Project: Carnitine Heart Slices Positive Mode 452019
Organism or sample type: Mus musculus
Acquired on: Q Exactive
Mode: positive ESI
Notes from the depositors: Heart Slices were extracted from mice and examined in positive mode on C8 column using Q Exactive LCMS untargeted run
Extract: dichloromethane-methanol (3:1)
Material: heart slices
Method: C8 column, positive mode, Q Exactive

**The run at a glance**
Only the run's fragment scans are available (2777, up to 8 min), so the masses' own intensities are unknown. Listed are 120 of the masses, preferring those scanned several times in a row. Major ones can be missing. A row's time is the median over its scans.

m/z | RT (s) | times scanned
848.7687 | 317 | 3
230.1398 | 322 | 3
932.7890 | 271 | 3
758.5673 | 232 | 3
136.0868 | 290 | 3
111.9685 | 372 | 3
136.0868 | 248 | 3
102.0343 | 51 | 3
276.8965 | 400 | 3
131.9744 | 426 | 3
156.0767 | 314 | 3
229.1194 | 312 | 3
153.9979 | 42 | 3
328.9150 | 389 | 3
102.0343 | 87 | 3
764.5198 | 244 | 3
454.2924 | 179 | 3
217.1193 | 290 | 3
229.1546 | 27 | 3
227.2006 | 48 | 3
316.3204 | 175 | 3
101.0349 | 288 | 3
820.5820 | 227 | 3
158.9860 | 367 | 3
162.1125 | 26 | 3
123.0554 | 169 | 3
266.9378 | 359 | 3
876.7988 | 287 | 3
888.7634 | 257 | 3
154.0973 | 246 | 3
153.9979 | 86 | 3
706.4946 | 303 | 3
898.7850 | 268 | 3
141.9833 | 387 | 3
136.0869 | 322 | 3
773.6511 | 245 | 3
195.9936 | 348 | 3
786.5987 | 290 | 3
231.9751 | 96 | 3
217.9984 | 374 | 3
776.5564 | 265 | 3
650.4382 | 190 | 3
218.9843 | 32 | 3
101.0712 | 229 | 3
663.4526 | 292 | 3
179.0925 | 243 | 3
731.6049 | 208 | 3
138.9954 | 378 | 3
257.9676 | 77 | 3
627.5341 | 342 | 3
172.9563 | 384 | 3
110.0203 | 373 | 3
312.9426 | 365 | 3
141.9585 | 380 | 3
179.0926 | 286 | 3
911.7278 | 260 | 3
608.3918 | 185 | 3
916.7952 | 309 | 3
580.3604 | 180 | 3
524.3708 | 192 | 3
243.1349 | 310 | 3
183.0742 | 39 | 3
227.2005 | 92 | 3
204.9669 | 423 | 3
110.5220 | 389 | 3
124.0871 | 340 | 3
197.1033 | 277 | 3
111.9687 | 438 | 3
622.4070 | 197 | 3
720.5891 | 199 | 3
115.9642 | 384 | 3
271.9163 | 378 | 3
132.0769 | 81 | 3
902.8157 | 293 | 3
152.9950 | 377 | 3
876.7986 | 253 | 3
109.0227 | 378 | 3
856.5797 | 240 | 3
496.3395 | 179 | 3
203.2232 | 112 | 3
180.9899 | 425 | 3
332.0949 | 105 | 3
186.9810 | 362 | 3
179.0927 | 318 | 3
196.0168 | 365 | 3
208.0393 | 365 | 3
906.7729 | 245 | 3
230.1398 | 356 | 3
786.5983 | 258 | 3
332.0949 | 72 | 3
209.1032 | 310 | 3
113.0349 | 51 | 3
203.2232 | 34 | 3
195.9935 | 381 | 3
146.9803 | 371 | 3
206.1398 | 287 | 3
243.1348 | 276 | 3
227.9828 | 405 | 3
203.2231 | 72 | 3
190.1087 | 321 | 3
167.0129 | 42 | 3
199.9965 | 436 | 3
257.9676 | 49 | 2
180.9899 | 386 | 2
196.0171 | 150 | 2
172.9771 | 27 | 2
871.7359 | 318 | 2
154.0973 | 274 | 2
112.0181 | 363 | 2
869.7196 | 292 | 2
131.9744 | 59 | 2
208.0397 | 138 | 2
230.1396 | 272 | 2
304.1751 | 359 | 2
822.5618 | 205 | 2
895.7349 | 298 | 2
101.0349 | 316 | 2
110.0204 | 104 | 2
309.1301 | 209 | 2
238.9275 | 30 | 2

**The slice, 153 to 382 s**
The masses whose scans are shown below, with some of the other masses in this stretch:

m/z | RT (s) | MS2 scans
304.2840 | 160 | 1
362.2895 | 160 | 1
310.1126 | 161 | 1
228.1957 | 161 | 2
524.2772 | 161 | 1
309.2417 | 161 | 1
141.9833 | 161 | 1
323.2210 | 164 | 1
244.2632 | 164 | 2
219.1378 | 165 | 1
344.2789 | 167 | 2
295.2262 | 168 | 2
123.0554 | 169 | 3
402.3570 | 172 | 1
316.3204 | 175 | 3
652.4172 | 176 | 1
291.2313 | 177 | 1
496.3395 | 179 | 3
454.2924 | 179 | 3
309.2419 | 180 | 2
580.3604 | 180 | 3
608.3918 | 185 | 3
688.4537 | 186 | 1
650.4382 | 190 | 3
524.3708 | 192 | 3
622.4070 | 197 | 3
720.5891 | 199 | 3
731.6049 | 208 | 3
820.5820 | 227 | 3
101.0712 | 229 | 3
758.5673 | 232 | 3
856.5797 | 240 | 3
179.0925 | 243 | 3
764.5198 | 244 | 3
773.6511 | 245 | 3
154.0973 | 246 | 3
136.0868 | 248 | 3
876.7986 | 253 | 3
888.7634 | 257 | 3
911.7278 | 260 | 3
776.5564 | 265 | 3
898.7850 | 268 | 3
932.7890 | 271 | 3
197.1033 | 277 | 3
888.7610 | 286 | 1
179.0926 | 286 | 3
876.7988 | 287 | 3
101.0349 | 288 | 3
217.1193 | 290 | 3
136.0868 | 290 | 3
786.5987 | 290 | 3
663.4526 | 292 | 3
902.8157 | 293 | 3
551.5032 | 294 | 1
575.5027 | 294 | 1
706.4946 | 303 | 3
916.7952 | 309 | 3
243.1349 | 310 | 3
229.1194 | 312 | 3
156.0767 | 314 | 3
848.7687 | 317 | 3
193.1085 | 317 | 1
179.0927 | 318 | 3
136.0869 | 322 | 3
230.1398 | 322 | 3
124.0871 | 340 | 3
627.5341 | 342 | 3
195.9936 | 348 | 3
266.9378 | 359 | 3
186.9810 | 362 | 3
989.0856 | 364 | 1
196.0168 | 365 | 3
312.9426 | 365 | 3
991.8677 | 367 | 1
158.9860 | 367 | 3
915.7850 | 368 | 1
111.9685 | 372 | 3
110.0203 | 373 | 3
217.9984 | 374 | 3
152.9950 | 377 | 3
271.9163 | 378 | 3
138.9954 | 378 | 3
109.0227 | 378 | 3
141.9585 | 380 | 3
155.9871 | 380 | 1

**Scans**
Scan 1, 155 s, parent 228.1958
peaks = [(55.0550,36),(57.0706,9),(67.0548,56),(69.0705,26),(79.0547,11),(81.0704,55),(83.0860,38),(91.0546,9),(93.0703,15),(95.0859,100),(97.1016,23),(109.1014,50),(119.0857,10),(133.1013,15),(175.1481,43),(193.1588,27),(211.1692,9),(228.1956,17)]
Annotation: Composition C13H26NO2+; not identified further.
Assigned peaks: m/z 228.1956 precursor; m/z 211.1692 C13H23O2+ loss of NH3; m/z 193.1588 C13H21O+ loss of H2O + NH3; m/z 175.1481 C13H19+ loss of 2 H2O + NH3; m/z 133.1013 C10H13+; m/z 119.0857 C9H11+; m/z 109.1014 C8H13+; m/z 97.1016 C7H13+; m/z 95.0859 C7H11+; m/z 93.0703 C7H9+; m/z 91.0546 C7H7+; m/z 83.0860 C6H11+; m/z 81.0704 C6H9+; m/z 79.0547 C6H7+; m/z 69.0705 C5H9+; m/z 67.0548 C5H7+; m/z 57.0706 C4H9+; m/z 55.0550 C4H7+

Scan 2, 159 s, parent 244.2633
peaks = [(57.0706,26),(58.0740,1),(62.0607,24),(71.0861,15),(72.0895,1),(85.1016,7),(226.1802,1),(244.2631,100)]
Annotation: Composition C15H34NO+; not identified further.
Assigned peaks: m/z 244.2631 precursor; m/z 85.1016 C6H13+; m/z 71.0861 C5H11+; m/z 62.0607 C2H8NO+; m/z 57.0706 C4H9+

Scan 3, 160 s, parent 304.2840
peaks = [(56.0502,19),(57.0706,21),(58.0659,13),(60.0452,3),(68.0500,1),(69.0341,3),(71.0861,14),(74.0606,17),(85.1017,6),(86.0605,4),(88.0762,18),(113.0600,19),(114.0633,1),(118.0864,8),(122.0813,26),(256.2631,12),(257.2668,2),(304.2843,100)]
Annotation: Ion C17H38NO3+, likely [M+H]+ of C17H37NO3; structure open.
Assigned peaks: m/z 304.2843 precursor; m/z 256.2631 C16H34NO+ loss of CH4O2; m/z 122.0813 C4H12NO3+; m/z 118.0864 C5H12NO2+; m/z 113.0600 C6H9O2+; m/z 88.0762 C4H10NO+; m/z 86.0605 C4H8NO+; m/z 85.1017 C6H13+; m/z 74.0606 C3H8NO+; m/z 71.0861 C5H11+; m/z 69.0341 C4H5O+; m/z 68.0500 C4H6N+; m/z 60.0452 C2H6NO+; m/z 58.0659 C3H8N+; m/z 57.0706 C4H9+; m/z 56.0502 C3H6N+
Candidates for C17H37NO3 [M+H]+, with the chance of each: N,N-bis(2-hydroxyethyl)tridecan-1-amine oxide, CCCCCCCCCCCCC[N+]([O-])(CCO)CCO: 0.49; none of these: 0.51

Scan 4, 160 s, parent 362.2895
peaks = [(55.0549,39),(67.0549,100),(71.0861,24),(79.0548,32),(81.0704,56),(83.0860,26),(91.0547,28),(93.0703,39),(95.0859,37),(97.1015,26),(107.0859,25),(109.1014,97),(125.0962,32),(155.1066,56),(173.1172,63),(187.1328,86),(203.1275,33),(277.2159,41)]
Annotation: Ion C19H40NO5+, likely [M+NH4]+ of C19H36O5; structure open. Likely class: Fatty Acyls.
Assigned peaks: m/z 277.2159 C18H29O2+; m/z 203.1275 C10H19O4+; m/z 187.1328 C10H19O3+; m/z 173.1172 C9H17O3+; m/z 155.1066 C9H15O2+; m/z 125.0962 C8H13O+; m/z 109.1014 C8H13+; m/z 107.0859 C8H11+; m/z 97.1015 C7H13+; m/z 95.0859 C7H11+; m/z 93.0703 C7H9+; m/z 91.0547 C7H7+; m/z 83.0860 C6H11+; m/z 81.0704 C6H9+; m/z 79.0548 C6H7+; m/z 71.0861 C5H11+; m/z 67.0549 C5H7+; m/z 55.0549 C4H7+

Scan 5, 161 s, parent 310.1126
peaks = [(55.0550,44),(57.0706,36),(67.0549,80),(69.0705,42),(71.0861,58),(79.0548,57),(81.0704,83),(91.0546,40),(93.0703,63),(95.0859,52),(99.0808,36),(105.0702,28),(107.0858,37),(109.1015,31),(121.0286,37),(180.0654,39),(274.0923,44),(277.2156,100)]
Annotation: Composition C11H20NO9+; not identified further. This scan alone may not settle the call.
Assigned peaks: m/z 274.0923 C11H16NO7+ loss of 2 H2O; m/z 180.0654 C9H10NO3+; m/z 121.0286 C7H5O2+; m/z 109.1015 C8H13+; m/z 107.0858 C8H11+; m/z 105.0702 C8H9+; m/z 99.0808 C6H11O+; m/z 95.0859 C7H11+; m/z 93.0703 C7H9+; m/z 91.0546 C7H7+; m/z 81.0704 C6H9+; m/z 79.0548 C6H7+; m/z 71.0861 C5H11+; m/z 69.0705 C5H9+; m/z 67.0549 C5H7+; m/z 57.0706 C4H9+; m/z 55.0550 C4H7+

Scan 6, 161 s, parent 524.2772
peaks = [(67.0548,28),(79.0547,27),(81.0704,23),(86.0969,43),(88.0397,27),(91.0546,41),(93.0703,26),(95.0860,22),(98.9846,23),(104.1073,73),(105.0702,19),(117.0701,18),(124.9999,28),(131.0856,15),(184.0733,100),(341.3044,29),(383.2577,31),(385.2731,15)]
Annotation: Formula candidates: C27H43NO7P+ 0.75. Top candidate: [M+H]+ of C27H42NO7P. Assuming C27H43NO7P+: fragments: 385.2731 C25H37O3+, 184.0733 C5H15NO4P+, 131.0856 C10H11+, 124.9999 C2H6O4P+, 117.0701 C9H9+, 105.0702 C8H9+, 104.1073 C5H14NO+, 98.9846 H4O4P+, 95.0860 C7H11+, 93.0703 C7H9+, 91.0546 C7H7+, 88.0397 C3H6NO2+, 86.0969 C5H12N+, 81.0704 C6H9+, 79.0547 C6H7+, 67.0548 C5H7+. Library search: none.

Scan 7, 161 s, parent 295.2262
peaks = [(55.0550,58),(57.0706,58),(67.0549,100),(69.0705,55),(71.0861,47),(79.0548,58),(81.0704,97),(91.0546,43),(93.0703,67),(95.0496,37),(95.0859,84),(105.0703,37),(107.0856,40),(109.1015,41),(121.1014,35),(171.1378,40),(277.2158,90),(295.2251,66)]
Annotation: Precursor loses H2O to 277.2158. Low-mass fragments fit 121.1014 C9H13+, 109.1015 C8H13+, 107.0856 C8H11+, 105.0703 C8H9+, 95.0859 C7H11+, 95.0496 C6H7O+, 93.0703 C7H9+, 91.0546 C7H7+, 81.0704 C6H9+, 79.0548 C6H7+, 71.0861 C5H11+, 69.0705 C5H9+, 67.0549 C5H7+, 57.0706 C4H9+, 55.0550 C4H7+. Formula: undetermined. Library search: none.

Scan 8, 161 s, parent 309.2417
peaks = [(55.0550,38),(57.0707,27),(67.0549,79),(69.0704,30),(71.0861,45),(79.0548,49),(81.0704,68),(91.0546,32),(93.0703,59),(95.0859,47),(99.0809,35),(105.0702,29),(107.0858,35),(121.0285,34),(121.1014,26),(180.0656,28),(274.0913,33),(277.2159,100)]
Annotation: Appears at about the same time as scan 4, and together they fit one molecule, C19H36O5, as [M+NH4]+ there and [M+H-2H2O]+ here. Going by this scan only: A weak lead: FA 18:3;O methyl ester, C19H32O3, [M+H]+.
Assigned peaks: m/z 277.2159 C18H29O2+ loss of CH4O; m/z 121.1014 C9H13+; m/z 121.0285 C7H5O2+; m/z 107.0858 C8H11+; m/z 105.0702 C8H9+; m/z 99.0809 C6H11O+; m/z 95.0859 C7H11+; m/z 93.0703 C7H9+; m/z 91.0546 C7H7+; m/z 81.0704 C6H9+; m/z 79.0548 C6H7+; m/z 71.0861 C5H11+; m/z 69.0704 C5H9+; m/z 67.0549 C5H7+; m/z 57.0707 C4H9+; m/z 55.0550 C4H7+

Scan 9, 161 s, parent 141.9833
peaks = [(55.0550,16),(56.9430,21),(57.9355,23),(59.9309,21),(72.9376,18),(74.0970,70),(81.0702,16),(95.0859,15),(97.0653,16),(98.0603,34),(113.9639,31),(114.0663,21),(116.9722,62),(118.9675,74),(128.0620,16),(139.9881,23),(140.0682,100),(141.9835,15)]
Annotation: Likely inorganic or metal-containing ion. This scan alone may not settle the call.

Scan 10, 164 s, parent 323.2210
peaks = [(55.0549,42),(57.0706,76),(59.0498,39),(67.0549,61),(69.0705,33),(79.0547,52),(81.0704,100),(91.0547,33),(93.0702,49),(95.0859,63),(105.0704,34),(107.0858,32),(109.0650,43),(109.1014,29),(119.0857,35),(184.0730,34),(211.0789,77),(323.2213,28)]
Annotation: Low-mass fragments fit 119.0857 C9H11+, 109.1014 C8H13+, 109.0650 C7H9O+, 107.0858 C8H11+, 105.0704 C8H9+, 95.0859 C7H11+, 93.0702 C7H9+, 91.0547 C7H7+, 81.0704 C6H9+, 79.0547 C6H7+, 69.0705 C5H9+, 67.0549 C5H7+, 59.0498 C3H7O+, 57.0706 C4H9+, 55.0549 C4H7+. Formula: undetermined. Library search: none.

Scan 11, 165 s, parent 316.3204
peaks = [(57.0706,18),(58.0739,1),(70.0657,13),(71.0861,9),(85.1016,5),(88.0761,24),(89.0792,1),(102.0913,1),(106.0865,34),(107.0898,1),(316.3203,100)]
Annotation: Composition C19H42NO2+; not identified further.
Assigned peaks: m/z 316.3203 precursor; m/z 85.1016 C6H13+; m/z 71.0861 C5H11+; m/z 57.0706 C4H9+

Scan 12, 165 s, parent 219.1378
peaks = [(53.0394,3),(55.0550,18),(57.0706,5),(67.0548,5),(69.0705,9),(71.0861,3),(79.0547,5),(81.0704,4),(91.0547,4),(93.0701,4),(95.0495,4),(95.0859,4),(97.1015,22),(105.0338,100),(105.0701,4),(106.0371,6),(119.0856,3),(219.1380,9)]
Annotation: Composition C14H19O2+; not identified further. Likely class: Benzene and substituted derivatives.
Assigned peaks: m/z 219.1380 precursor; m/z 105.0701 C8H9+; m/z 105.0338 C7H5O+; m/z 97.1015 C7H13+; m/z 95.0859 C7H11+; m/z 95.0495 C6H7O+; m/z 93.0701 C7H9+; m/z 91.0547 C7H7+; m/z 81.0704 C6H9+; m/z 79.0547 C6H7+; m/z 69.0705 C5H9+; m/z 67.0548 C5H7+; m/z 57.0706 C4H9+; m/z 55.0550 C4H7+

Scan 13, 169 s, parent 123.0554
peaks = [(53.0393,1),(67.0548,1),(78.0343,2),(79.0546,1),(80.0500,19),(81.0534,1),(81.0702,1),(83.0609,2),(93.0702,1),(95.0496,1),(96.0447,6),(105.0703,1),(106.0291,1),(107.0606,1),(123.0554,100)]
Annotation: Level 2: Nicotinamide | C6H6N2O | [M+H]+ | NC(=O)c1cccnc1 The spectrum does not separate it from Isonicotinamide (NC(=O)c1ccncc1).
Assigned peaks: m/z 123.0554 precursor; m/z 106.0291 C6H4NO+ loss of NH3; m/z 96.0447 C5H6NO+ loss of HCN; m/z 80.0500 C5H6N+ loss of HNCO; m/z 78.0343 C5H4N+ loss of CH3NO; m/z 53.0393 C4H5+ loss of C2H2N2O

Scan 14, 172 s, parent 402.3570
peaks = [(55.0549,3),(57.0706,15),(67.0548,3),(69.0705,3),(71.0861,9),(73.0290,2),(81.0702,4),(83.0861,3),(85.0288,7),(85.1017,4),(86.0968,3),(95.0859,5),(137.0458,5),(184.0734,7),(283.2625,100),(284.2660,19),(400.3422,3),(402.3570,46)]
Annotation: Composition C23H48NO4+; not identified further.

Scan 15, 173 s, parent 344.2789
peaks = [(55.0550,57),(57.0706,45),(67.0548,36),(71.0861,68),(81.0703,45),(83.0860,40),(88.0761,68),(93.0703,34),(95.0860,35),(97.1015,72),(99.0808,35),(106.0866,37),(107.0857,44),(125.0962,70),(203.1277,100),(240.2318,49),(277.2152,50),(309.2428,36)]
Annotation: Composition C19H38NO4+; not identified further.
Assigned peaks: m/z 309.2428 C19H33O3+ loss of H2O + NH3; m/z 240.2318 C15H30NO+; m/z 203.1277 C10H19O4+; m/z 125.0962 C8H13O+; m/z 107.0857 C8H11+; m/z 99.0808 C6H11O+; m/z 97.1015 C7H13+; m/z 95.0860 C7H11+; m/z 93.0703 C7H9+; m/z 83.0860 C6H11+; m/z 81.0703 C6H9+; m/z 71.0861 C5H11+; m/z 67.0548 C5H7+; m/z 57.0706 C4H9+; m/z 55.0550 C4H7+

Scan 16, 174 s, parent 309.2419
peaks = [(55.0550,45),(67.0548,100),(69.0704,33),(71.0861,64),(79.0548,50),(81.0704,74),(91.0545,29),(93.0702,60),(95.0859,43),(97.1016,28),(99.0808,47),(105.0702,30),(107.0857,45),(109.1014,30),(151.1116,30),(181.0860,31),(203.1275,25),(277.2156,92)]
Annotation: A weak lead: FA 18:3;O methyl ester, C19H32O3, [M+H]+.
Assigned peaks: m/z 181.0860 C10H13O3+; m/z 151.1116 C10H15O+; m/z 109.1014 C8H13+; m/z 107.0857 C8H11+; m/z 105.0702 C8H9+; m/z 99.0808 C6H11O+; m/z 97.1016 C7H13+; m/z 95.0859 C7H11+; m/z 93.0702 C7H9+; m/z 91.0545 C7H7+; m/z 81.0704 C6H9+; m/z 79.0548 C6H7+; m/z 71.0861 C5H11+; m/z 69.0704 C5H9+; m/z 67.0548 C5H7+; m/z 55.0550 C4H7+

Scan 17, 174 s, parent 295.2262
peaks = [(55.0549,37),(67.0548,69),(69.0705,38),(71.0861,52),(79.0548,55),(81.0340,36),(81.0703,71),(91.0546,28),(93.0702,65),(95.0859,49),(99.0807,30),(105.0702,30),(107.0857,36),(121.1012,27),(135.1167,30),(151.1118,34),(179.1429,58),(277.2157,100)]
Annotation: Composition C18H31O3+; not identified further.
Assigned peaks: m/z 277.2157 C18H29O2+ loss of H2O; m/z 179.1429 C12H19O+; m/z 151.1118 C10H15O+; m/z 135.1167 C10H15+; m/z 121.1012 C9H13+; m/z 107.0857 C8H11+; m/z 105.0702 C8H9+; m/z 99.0807 C6H11O+; m/z 95.0859 C7H11+; m/z 93.0702 C7H9+; m/z 91.0546 C7H7+; m/z 81.0703 C6H9+; m/z 81.0340 C5H5O+; m/z 79.0548 C6H7+; m/z 71.0861 C5H11+; m/z 69.0705 C5H9+; m/z 67.0548 C5H7+; m/z 55.0549 C4H7+

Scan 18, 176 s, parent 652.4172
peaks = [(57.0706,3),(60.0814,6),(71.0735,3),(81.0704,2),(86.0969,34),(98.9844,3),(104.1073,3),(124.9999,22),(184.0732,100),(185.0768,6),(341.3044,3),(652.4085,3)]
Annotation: Composition C32H63NO10P+; not identified further.
Assigned peaks: m/z 184.0732 C5H15NO4P+; m/z 124.9999 C2H6O4P+; m/z 86.0969 C5H12N+; m/z 60.0814 C3H10N+

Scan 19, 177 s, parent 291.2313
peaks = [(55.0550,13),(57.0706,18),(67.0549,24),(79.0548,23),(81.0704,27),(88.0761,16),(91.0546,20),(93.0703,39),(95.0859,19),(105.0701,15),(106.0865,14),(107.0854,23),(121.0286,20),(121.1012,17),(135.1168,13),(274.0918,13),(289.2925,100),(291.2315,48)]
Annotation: Comes out with scan 16, and together they fit one molecule, C19H32O3, as [M+H]+ there and [M+H-H2O]+ here. Without that clue: Low-mass fragments fit 135.1168 C10H15+, 121.1012 C9H13+, 107.0854 C8H11+, 105.0701 C8H9+, 95.0859 C7H11+, 93.0703 C7H9+, 91.0546 C7H7+, 88.0761 C4H10NO+, 81.0704 C6H9+, 79.0548 C6H7+, 67.0549 C5H7+, 57.0706 C4H9+, 55.0550 C4H7+. Formula: undetermined. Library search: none.

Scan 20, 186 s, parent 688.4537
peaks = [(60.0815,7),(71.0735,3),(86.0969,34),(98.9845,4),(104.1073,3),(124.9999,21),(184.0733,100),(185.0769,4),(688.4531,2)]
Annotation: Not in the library, but it fragments like PC 28:3;O3 offset by -31.9898 = -O2. Formula C36H66NO9P, [M+H]+. Reads as two oxygens fewer. Treat the relationship as a lead only.
Assigned peaks: m/z 688.4531 precursor; m/z 184.0733 C5H15NO4P+; m/z 124.9999 C2H6O4P+; m/z 104.1073 C5H14NO+; m/z 86.0969 C5H12N+

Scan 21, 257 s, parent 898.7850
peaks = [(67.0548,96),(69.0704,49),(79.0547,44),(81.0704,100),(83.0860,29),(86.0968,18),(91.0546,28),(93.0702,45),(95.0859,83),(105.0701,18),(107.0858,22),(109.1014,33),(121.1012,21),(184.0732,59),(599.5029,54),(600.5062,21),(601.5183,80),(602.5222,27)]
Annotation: Formula only (level 4): ion C57H104NO6+; adduct uncertain.
Assigned peaks: m/z 601.5183 C39H69O4+; m/z 599.5029 C39H67O4+; m/z 121.1012 C9H13+; m/z 109.1014 C8H13+; m/z 107.0858 C8H11+; m/z 105.0701 C8H9+; m/z 95.0859 C7H11+; m/z 93.0702 C7H9+; m/z 91.0546 C7H7+; m/z 86.0968 C5H12N+; m/z 83.0860 C6H11+; m/z 81.0704 C6H9+; m/z 79.0547 C6H7+; m/z 69.0704 C5H9+; m/z 67.0548 C5H7+

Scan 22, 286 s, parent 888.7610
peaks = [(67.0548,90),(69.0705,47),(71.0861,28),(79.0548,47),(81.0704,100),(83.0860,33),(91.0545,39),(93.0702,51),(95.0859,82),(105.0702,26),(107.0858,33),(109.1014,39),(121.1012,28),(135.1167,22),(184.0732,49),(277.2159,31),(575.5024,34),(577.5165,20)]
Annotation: Low-mass fragments fit 135.1167 C10H15+, 121.1012 C9H13+, 109.1014 C8H13+, 107.0858 C8H11+, 105.0702 C8H9+, 95.0859 C7H11+, 93.0702 C7H9+, 91.0545 C7H7+, 83.0860 C6H11+, 81.0704 C6H9+, 79.0548 C6H7+, 71.0861 C5H11+, 69.0705 C5H9+, 67.0548 C5H7+. Formula: undetermined. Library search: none.

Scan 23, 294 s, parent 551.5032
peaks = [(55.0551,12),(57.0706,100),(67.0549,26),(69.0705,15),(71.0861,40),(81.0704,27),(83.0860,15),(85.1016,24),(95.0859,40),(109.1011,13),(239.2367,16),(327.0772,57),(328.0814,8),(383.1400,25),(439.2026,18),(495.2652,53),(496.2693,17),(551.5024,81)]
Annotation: Ion formula probably C35H67O4+.
Assigned peaks: m/z 551.5024 precursor; m/z 239.2367 C16H31O+; m/z 109.1011 C8H13+; m/z 95.0859 C7H11+; m/z 85.1016 C6H13+; m/z 83.0860 C6H11+; m/z 81.0704 C6H9+; m/z 71.0861 C5H11+; m/z 69.0705 C5H9+; m/z 67.0549 C5H7+; m/z 57.0706 C4H9+; m/z 55.0551 C4H7+

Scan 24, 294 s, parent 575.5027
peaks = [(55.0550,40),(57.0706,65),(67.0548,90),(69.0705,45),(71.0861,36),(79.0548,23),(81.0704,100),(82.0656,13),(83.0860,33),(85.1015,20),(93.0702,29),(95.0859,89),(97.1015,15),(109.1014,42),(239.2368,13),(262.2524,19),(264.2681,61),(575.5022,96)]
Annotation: Composition C37H67O4+; not identified further.
Assigned peaks: m/z 575.5022 precursor; m/z 239.2368 C16H31O+; m/z 109.1014 C8H13+; m/z 97.1015 C7H13+; m/z 95.0859 C7H11+; m/z 93.0702 C7H9+; m/z 85.1015 C6H13+; m/z 83.0860 C6H11+; m/z 81.0704 C6H9+; m/z 79.0548 C6H7+; m/z 71.0861 C5H11+; m/z 69.0705 C5H9+; m/z 67.0548 C5H7+; m/z 57.0706 C4H9+; m/z 55.0550 C4H7+

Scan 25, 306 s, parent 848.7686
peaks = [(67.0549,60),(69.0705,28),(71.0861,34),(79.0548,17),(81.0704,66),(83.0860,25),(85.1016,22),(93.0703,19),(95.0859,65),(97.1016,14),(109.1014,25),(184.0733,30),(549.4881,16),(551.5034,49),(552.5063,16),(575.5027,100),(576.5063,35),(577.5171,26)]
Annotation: [M+NH4]+ of TG 50:2, C53H98O6 (rule-based lipid annotation). Only the total of carbons and double bonds is known.
Assigned peaks: m/z 575.5027 C37H67O4+; m/z 551.5034 C35H67O4+; m/z 549.4881 C35H65O4+; m/z 109.1014 C8H13+; m/z 97.1016 C7H13+; m/z 95.0859 C7H11+; m/z 93.0703 C7H9+; m/z 85.1016 C6H13+; m/z 83.0860 C6H11+; m/z 81.0704 C6H9+; m/z 79.0548 C6H7+; m/z 71.0861 C5H11+; m/z 69.0705 C5H9+; m/z 67.0549 C5H7+

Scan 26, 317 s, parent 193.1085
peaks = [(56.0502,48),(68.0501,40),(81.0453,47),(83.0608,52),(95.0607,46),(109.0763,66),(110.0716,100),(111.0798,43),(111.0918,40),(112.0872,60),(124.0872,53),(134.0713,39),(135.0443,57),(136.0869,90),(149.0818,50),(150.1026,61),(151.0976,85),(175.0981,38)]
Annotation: Composition C9H13N4O+; not identified further. Another ion of the same compound would help confirm this.
Assigned peaks: m/z 175.0981 C9H11N4+ loss of H2O; m/z 151.0976 C7H11N4+ loss of C2H2O; m/z 150.1026 C8H12N3+ loss of HNCO; m/z 149.0818 C7H9N4+ loss of C2H4O; m/z 136.0869 C7H10N3+ loss of C2H3NO; m/z 134.0713 C7H8N3+ loss of C2H5NO; m/z 124.0872 C6H10N3+ loss of C3H3NO; m/z 112.0872 C5H10N3+ loss of C4H3NO; m/z 111.0918 C6H11N2+ loss of C3H2N2O; m/z 111.0798 C7H11O+ loss of C2H2N4; m/z 110.0716 C5H8N3+ loss of C4H5NO; m/z 109.0763 C6H9N2+ loss of C3H4N2O; m/z 95.0607 C5H7N2+ loss of C4H6N2O; m/z 83.0608 C4H7N2+; m/z 81.0453 C4H5N2+; m/z 68.0501 C4H6N+; m/z 56.0502 C3H6N+

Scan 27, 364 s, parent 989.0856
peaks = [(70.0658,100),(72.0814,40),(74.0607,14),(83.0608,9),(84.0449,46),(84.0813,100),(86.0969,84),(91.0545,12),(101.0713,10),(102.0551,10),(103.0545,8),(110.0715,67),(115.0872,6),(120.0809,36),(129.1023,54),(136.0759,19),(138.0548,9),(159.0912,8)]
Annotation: Low-mass fragments fit 136.0759 C8H10NO+, 120.0809 C8H10N+, 115.0872 C5H11N2O+, 110.0715 C5H8N3+, 103.0545 C8H7+, 102.0551 C4H8NO2+, 101.0713 C4H9N2O+, 91.0545 C7H7+, 86.0969 C5H12N+, 84.0813 C5H10N+, 84.0449 C4H6NO+, 83.0608 C4H7N2+, 74.0607 C3H8NO+, 72.0814 C4H10N+, 70.0658 C4H8N+. Formula: undetermined. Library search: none.

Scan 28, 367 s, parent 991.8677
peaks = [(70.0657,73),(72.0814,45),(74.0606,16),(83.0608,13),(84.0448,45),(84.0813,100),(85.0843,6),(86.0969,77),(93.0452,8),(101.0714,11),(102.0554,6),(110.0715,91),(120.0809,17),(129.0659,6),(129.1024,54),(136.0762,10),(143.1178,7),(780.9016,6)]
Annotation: Low-mass fragments fit 136.0762 C8H10NO+, 129.1024 C6H13N2O+, 129.0659 C5H9N2O2+, 120.0809 C8H10N+, 110.0715 C5H8N3+, 102.0554 C4H8NO2+, 101.0714 C4H9N2O+, 93.0452 C5H5N2+, 86.0969 C5H12N+, 84.0813 C5H10N+, 84.0448 C4H6NO+, 83.0608 C4H7N2+, 74.0606 C3H8NO+, 72.0814 C4H10N+, 70.0657 C4H8N+. Formula: undetermined. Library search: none.

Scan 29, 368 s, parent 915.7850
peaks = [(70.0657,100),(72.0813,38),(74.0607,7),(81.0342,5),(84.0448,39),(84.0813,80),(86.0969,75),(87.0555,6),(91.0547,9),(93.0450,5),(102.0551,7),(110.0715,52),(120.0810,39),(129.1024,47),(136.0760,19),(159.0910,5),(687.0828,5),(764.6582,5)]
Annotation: Low-mass fragments fit 136.0760 C8H10NO+, 129.1024 C6H13N2O+, 120.0810 C8H10N+, 110.0715 C5H8N3+, 102.0551 C4H8NO2+, 93.0450 C5H5N2+, 91.0547 C7H7+, 87.0555 C3H7N2O+, 86.0969 C5H12N+, 84.0813 C5H10N+, 84.0448 C4H6NO+, 74.0607 C3H8NO+, 72.0813 C4H10N+, 70.0657 C4H8N+. Formula: undetermined. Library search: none.

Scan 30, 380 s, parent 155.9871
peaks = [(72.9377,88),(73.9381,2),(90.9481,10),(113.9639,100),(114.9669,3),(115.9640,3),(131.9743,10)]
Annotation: Likely inorganic or metal-containing ion.

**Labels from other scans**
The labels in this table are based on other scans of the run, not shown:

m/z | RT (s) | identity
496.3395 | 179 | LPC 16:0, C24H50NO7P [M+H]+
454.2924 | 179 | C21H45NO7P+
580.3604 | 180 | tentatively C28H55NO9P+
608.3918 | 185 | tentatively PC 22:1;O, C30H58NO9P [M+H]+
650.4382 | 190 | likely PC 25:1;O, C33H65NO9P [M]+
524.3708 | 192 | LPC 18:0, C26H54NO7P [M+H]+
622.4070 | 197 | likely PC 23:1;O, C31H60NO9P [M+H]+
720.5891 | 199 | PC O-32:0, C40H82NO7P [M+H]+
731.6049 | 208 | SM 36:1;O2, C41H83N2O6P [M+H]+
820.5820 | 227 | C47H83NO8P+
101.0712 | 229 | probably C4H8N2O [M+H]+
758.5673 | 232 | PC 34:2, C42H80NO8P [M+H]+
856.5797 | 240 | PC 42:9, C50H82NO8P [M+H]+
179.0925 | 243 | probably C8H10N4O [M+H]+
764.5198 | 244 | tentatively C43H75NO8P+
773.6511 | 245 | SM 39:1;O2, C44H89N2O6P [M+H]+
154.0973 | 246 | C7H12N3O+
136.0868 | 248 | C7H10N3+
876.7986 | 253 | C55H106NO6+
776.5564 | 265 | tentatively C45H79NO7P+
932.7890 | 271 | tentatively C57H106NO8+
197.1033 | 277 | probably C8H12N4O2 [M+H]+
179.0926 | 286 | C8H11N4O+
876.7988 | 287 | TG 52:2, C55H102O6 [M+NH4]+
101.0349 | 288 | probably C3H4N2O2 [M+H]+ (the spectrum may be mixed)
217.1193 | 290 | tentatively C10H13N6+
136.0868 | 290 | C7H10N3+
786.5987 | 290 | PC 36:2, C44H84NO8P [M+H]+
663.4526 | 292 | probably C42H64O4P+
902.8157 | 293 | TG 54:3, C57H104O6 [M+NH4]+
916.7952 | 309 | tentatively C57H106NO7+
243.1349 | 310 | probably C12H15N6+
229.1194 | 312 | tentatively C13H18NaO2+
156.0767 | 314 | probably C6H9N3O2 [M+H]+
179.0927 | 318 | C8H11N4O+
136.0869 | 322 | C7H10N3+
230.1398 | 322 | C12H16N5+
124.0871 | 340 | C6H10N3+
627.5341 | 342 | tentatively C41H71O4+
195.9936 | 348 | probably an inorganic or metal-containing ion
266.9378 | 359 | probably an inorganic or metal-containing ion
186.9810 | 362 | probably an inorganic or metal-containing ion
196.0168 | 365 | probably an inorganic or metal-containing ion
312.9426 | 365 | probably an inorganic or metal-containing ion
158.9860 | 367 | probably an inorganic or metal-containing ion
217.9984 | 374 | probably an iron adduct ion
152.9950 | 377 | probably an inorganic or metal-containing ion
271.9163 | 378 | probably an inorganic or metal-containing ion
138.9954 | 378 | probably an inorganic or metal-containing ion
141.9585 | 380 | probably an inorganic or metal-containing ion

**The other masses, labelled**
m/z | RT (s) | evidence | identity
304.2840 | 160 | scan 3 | probably C17H37NO3 [M+H]+
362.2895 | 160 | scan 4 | probably C19H36O5 [M+NH4]+
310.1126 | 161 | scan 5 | probably C11H20NO9+
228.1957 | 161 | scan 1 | C13H26NO2+
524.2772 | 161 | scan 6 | unlabelled
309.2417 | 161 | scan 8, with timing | tentatively FA 18:3;O methyl ester, C19H32O3 [M+H]+, though it may just be [M+H-2H2O]+ of the molecule that gives 362.2895 (C19H36O5)
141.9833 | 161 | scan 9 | probably an inorganic or metal-containing ion
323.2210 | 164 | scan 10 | unlabelled
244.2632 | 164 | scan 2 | C15H34NO+
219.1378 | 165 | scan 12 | C14H19O2+
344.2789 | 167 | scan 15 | C19H38NO4+
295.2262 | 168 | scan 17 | C18H31O3+
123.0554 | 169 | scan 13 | putatively Nicotinamide or an isomer, C6H6N2O [M+H]+
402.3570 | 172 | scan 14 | probably C23H48NO4+
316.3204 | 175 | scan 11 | C19H42NO2+
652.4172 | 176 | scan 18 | C32H63NO10P+
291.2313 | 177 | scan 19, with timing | probably [M+H-H2O]+ of the molecule that gives 309.2419 (tentatively FA 18:3;O methyl ester)
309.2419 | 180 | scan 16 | tentatively FA 18:3;O methyl ester, C19H32O3 [M+H]+
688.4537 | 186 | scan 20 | probably C36H66NO9P [M+H]+
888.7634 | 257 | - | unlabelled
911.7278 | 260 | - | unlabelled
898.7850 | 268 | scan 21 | C57H104NO6+
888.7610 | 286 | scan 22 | unlabelled
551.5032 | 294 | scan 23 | tentatively C35H67O4+
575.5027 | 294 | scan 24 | C37H67O4+
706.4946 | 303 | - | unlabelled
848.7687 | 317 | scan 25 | TG 50:2, C53H98O6 [M+NH4]+
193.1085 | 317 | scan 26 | probably C9H13N4O+
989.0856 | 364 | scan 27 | unlabelled
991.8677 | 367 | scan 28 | unlabelled
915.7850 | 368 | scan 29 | unlabelled
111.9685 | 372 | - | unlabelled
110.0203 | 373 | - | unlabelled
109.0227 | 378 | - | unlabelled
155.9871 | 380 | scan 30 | probably an inorganic or metal-containing ion

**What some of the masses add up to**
- At 180 s, 2 masses probably come from one molecule, tentatively FA 18:3;O methyl ester (C19H32O3): 309.2419 [M+H]+ and 291.2313 [M+H-H2O]+.